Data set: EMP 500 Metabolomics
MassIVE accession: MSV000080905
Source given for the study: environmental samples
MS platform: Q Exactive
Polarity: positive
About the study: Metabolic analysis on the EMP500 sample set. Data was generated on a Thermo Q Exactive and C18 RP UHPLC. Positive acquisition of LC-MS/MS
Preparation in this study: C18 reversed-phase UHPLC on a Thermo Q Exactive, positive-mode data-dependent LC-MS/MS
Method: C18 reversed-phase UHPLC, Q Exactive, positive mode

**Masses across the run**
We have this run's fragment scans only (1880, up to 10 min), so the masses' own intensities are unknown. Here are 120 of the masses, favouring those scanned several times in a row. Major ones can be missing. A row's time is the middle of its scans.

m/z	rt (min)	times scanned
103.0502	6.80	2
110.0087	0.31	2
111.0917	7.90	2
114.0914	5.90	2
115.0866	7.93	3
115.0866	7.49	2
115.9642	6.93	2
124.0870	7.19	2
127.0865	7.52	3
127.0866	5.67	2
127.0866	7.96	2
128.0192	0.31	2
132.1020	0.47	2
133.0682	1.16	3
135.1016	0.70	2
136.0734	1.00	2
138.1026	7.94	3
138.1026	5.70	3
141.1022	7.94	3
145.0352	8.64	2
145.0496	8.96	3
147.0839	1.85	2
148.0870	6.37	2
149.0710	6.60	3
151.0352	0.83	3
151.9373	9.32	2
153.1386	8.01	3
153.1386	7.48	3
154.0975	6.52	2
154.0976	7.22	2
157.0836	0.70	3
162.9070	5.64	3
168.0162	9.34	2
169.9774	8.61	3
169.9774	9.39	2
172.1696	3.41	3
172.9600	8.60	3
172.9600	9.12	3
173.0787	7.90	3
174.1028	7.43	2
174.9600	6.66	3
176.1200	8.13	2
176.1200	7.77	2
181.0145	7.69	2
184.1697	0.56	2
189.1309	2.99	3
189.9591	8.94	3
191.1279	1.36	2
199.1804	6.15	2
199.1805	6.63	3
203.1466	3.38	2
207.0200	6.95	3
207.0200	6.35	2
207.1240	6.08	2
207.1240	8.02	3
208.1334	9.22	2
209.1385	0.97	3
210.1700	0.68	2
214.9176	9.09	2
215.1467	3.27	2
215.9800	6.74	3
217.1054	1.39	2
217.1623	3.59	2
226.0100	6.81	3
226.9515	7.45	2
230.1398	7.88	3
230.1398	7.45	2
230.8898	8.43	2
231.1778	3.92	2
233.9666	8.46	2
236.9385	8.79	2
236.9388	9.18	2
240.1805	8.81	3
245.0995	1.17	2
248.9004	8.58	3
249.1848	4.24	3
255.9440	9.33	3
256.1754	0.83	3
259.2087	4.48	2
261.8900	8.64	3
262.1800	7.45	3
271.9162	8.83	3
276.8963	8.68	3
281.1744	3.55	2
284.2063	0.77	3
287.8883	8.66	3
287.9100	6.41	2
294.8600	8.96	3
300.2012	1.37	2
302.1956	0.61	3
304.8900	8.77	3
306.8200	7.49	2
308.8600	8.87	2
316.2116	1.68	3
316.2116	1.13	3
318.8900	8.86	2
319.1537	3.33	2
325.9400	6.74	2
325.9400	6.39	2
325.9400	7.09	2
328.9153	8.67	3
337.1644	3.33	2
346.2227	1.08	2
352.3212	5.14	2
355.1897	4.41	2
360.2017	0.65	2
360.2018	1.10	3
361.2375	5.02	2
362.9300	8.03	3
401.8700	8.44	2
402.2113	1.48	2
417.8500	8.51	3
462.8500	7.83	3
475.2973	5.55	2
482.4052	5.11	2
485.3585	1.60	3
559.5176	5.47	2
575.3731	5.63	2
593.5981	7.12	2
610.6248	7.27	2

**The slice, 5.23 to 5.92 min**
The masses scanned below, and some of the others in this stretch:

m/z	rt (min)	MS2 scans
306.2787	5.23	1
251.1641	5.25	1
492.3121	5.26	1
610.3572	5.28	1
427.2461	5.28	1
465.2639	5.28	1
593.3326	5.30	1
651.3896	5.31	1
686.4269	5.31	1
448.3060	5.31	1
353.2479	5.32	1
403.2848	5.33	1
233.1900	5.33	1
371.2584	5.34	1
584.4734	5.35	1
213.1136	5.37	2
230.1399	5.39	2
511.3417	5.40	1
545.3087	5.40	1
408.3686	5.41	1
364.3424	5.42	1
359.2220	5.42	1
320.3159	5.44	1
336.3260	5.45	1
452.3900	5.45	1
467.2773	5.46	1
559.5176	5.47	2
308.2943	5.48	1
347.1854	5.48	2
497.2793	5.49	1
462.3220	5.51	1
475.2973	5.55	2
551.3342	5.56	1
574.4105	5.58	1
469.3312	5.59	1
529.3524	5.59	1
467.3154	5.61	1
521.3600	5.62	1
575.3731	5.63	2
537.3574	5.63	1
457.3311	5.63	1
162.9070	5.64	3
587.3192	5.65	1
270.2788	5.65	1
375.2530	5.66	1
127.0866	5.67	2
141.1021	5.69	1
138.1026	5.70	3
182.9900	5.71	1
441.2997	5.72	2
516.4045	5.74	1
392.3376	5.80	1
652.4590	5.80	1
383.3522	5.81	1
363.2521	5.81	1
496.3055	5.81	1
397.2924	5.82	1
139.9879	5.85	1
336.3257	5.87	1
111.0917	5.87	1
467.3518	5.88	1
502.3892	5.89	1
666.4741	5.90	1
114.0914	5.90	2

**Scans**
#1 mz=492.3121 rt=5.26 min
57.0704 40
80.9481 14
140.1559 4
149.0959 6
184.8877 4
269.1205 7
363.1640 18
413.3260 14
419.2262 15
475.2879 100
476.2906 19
C28H46NO4S+; most likely C28H42O4S as [M+NH4]+. No structure assigned.
Structure candidates for C28H42O4S [M+NH4]+, most likely first: 0.35 CC(C)(C)c1cc(S(=O)(=O)c2cc(C(C)(C)C)c(O)c(C(C)(C)C)c2)cc(C(C)(C)C)c1O; 0.65 other

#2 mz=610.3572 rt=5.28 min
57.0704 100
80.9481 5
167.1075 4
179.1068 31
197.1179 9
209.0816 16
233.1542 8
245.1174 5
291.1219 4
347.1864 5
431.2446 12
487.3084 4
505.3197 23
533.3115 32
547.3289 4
C32H52NO10+; most likely C32H48O10 as [M+NH4]+. No structure assigned. This scan alone may not settle the call.

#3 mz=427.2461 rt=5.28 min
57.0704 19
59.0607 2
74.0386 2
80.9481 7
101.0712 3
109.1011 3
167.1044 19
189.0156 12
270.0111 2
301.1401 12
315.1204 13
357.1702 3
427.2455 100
C24H36NaO5+; most likely C24H36O5 as [M+Na]+. No structure assigned.
Structure candidates for C24H36O5 [M+Na]+, most likely first: 0.14 CCCCC(CC)COC(=O)c1ccccc1C(=O)OCC(CC)CCC(C)=O (in silico); 0.12 2-O-octanoyl 1-O-octyl benzene-1,2-dicarboxylate, CCCCCCCCOC(=O)c1ccccc1C(=O)OC(=O)CCCCCCC; 0.74 other

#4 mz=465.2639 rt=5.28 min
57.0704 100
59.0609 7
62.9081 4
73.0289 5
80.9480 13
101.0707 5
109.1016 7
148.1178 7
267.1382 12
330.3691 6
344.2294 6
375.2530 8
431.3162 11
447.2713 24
Small ions: 109.1016 C8H13+, 59.0609 C2H7N2+, 57.0704 C4H9+.

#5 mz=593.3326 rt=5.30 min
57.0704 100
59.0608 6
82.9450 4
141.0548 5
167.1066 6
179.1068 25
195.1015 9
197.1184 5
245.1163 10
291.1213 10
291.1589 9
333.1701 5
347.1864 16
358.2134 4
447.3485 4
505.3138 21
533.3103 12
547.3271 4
Comes out with scan 2, and the two masses fit one molecule, C32H48O10, as [M+NH4]+ there and [M+H]+ here. The ion is then C32H49O10+.

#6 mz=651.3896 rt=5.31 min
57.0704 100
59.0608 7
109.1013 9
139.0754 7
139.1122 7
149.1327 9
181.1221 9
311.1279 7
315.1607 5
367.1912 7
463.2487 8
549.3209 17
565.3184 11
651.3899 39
Level 4: C39H55O8+.

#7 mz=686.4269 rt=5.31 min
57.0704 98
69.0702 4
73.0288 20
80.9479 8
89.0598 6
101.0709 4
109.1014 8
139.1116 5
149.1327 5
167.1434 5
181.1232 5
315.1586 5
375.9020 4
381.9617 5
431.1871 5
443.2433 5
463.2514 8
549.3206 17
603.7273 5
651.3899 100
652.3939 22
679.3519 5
Mass differences fit H2O + NH3 to 651.3899. Small ions: 149.1327 C11H17+, 109.1014 C8H13+, 89.0598 C4H9O2+, 73.0288 C3H5O2+, 57.0704 C4H9+.

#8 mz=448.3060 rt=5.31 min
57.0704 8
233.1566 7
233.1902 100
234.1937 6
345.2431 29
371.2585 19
C26H42NO5+; most likely C26H38O5 as [M+NH4]+. No structure assigned.

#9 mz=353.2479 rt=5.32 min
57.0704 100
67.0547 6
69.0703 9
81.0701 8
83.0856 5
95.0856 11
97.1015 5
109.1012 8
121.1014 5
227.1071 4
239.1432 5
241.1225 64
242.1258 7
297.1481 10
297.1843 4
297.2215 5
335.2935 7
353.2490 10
C24H33O2+; most likely C24H32O2 as [M+H]+. No structure assigned.

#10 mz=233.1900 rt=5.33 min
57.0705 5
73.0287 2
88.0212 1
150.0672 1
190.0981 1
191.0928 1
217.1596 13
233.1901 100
The ion is C16H25O+.
Structure candidates for C16H24O [M+H]+, most likely first: 0.10 1-(3,5-ditert-butylphenyl)ethanone, CC(=O)c1cc(C(C)(C)C)cc(C(C)(C)C)c1; 0.90 other

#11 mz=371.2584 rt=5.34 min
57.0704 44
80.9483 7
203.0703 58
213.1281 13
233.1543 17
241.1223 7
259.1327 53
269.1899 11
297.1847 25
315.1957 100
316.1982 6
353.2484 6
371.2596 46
The ion is C24H35O3+.

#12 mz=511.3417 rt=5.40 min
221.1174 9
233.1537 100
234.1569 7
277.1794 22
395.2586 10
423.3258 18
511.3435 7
C32H47O5+; most likely C32H46O5 as [M+H]+. No structure assigned.

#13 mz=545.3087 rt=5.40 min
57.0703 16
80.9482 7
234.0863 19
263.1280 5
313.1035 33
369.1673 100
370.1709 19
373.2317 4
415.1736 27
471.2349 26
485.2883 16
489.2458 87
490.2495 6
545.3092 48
C29H46NaO8+; most likely C29H46O8 as [M+Na]+. No structure assigned.

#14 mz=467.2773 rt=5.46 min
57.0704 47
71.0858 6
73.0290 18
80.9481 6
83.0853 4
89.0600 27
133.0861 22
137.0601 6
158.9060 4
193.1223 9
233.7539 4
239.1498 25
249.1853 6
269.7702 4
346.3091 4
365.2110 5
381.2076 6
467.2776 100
The ion is C27H40NaO5+. Another ion of the same compound would help confirm this.

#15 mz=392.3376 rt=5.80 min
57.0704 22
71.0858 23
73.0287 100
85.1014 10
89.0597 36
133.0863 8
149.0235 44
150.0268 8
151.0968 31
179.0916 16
C21H46NO5+; most likely C21H42O5 as [M+NH4]+. No structure assigned.
Structure candidates for C21H42O5 [M+NH4]+, most likely first: 0.19 CCCCCCCCCCCCCCOCCOCCOCCOC=O (in silico); 0.81 other

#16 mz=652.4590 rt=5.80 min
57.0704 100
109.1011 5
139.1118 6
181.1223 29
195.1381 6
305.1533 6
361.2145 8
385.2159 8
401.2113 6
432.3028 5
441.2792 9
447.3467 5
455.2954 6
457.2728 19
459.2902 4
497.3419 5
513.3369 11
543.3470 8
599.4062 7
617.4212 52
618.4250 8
Mass differences fit H2O + NH3 to 617.4212. Ion formula probably C40H62NO6+. This scan alone may not settle the call.

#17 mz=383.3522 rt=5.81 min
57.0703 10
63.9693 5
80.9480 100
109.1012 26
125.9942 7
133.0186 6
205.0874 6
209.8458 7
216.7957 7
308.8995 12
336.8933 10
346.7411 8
Ion formula probably C24H47O3+. Some main peaks are unassigned, so the spectrum may be mixed.

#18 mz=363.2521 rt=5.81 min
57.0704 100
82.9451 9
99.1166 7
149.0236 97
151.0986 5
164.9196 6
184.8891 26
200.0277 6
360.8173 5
[M+H]+ of C22H34O4; a weak lead is Diheptyl phthalate, CCCCCCCOC(=O)c1ccccc1C(=O)OCCCCCCC or something close to it.

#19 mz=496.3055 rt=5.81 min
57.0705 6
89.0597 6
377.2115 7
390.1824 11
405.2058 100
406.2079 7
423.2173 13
Small ions: 89.0597 C4H9O2+, 57.0705 C4H9+.

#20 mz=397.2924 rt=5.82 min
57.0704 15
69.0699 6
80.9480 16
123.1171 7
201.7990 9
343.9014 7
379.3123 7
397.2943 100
Appears at about the same time as scan 15, and the two masses fit one molecule, C21H42O5, as [M+NH4]+ there and [M+Na]+ here. Without that clue: Ion formula probably C23H41O5+. This scan alone may not settle the call.

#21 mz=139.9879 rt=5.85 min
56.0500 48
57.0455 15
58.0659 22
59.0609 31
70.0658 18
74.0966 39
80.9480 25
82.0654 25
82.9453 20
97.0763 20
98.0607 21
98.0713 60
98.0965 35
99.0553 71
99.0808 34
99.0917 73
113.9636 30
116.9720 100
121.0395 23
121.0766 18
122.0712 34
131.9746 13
Not annotated.

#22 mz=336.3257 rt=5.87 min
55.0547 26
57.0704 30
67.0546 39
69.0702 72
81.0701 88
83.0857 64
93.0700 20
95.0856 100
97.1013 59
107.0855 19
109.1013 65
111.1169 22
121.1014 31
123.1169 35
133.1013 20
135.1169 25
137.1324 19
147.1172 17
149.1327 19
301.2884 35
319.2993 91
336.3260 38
Mass differences fit NH3 to 319.2993, H2O + NH3 to 301.2884. A weak lead: FA 22:2 amide, C22H41NO, [M+H]+.

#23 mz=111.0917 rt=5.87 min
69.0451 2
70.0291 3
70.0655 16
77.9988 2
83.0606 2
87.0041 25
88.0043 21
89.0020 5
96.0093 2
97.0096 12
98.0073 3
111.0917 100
The ion is C6H11N2+. This scan alone may not settle the call.

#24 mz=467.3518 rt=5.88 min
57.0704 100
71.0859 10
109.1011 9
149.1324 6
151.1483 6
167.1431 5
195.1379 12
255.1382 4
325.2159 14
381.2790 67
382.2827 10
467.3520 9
Ion formula probably C31H47O3+.

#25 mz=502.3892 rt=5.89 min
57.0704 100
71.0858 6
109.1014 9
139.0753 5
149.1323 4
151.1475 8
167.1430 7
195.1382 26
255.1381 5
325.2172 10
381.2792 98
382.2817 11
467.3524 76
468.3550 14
Mass differences fit H2O + NH3 to 467.3524. C31H52NO4+; most likely C31H48O4 as [M+NH4]+. No structure assigned.

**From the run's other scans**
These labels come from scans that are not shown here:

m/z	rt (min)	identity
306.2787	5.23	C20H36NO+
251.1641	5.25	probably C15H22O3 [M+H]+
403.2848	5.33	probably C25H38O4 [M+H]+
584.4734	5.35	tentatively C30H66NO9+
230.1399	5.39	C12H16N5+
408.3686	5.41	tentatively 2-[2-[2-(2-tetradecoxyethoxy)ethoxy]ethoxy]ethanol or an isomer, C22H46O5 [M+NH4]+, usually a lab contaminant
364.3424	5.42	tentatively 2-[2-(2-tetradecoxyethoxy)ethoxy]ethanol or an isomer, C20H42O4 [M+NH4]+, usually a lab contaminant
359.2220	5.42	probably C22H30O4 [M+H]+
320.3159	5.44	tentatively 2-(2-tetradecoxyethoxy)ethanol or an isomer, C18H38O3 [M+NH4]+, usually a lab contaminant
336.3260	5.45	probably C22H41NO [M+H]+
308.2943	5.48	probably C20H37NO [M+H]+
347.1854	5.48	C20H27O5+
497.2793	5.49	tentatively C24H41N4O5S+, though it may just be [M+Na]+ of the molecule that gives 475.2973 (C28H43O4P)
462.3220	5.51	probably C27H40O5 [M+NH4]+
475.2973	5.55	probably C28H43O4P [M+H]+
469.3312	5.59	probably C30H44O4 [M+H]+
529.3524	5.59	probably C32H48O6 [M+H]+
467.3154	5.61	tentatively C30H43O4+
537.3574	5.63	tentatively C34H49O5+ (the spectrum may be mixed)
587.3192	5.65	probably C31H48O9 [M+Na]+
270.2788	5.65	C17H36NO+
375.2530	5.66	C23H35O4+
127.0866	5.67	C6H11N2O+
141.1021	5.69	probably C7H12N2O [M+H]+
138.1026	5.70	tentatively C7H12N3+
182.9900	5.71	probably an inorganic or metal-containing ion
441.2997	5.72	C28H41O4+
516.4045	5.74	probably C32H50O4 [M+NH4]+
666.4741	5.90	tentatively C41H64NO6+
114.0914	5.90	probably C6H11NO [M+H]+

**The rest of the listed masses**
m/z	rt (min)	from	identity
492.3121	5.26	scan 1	probably C28H42O4S [M+NH4]+
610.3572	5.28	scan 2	probably C32H48O10 [M+NH4]+
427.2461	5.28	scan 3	probably C24H36O5 [M+Na]+
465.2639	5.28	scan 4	unlabelled
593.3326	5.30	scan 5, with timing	probably [M+H]+ of the molecule that gives 610.3572 (C32H48O10)
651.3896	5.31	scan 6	C39H55O8+
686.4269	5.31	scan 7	unlabelled
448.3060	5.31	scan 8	probably C26H38O5 [M+NH4]+
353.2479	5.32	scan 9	probably C24H32O2 [M+H]+
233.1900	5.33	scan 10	C16H25O+
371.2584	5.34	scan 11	C24H35O3+
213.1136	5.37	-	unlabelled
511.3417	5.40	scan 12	probably C32H46O5 [M+H]+
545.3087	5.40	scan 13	probably C29H46O8 [M+Na]+
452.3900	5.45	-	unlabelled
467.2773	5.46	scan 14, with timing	probably [M+Na]+ of the molecule that gives 462.3220 (C27H40O5)
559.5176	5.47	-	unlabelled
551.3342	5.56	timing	probably [M+Na]+ of the molecule that gives 529.3524 (C32H48O6)
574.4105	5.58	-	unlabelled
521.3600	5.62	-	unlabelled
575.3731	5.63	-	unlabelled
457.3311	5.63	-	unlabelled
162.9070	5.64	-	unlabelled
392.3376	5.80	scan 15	probably C21H42O5 [M+NH4]+
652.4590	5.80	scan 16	tentatively C40H62NO6+
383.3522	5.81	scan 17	tentatively C24H47O3+ (the spectrum may be mixed)
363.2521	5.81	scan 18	tentatively Diheptyl phthalate or an isomer, C22H34O4 [M+H]+, usually a lab contaminant
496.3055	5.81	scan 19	unlabelled
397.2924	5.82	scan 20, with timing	tentatively C23H41O5+, though it may just be [M+Na]+ of the molecule that gives 392.3376 (C21H42O5)
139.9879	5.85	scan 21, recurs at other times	unlabelled (perhaps background, or a peak's tail)
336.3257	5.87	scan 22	tentatively FA 22:2 amide, C22H41NO [M+H]+, usually a lab contaminant
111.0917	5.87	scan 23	probably C6H11N2+
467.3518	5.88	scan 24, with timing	probably [M+H-H2O]+ of the molecule that gives 502.3892 (C31H48O4)
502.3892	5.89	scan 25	probably C31H48O4 [M+NH4]+

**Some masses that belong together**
- At 5.28 min, 2 masses probably come from one molecule, C32H48O10: 610.3572 [M+NH4]+ and 593.3326 [M+H]+.
- At 5.51 min, 2 masses probably come from one molecule, C27H40O5: 462.3220 [M+NH4]+ and 467.2773 [M+Na]+.
- At 5.59 min, 2 masses probably come from one molecule, C32H48O6: 529.3524 [M+H]+ and 551.3342 [M+Na]+.
- At 5.89 min, 2 masses probably come from one molecule, C31H48O4: 502.3892 [M+NH4]+ and 467.3518 [M+H-H2O]+.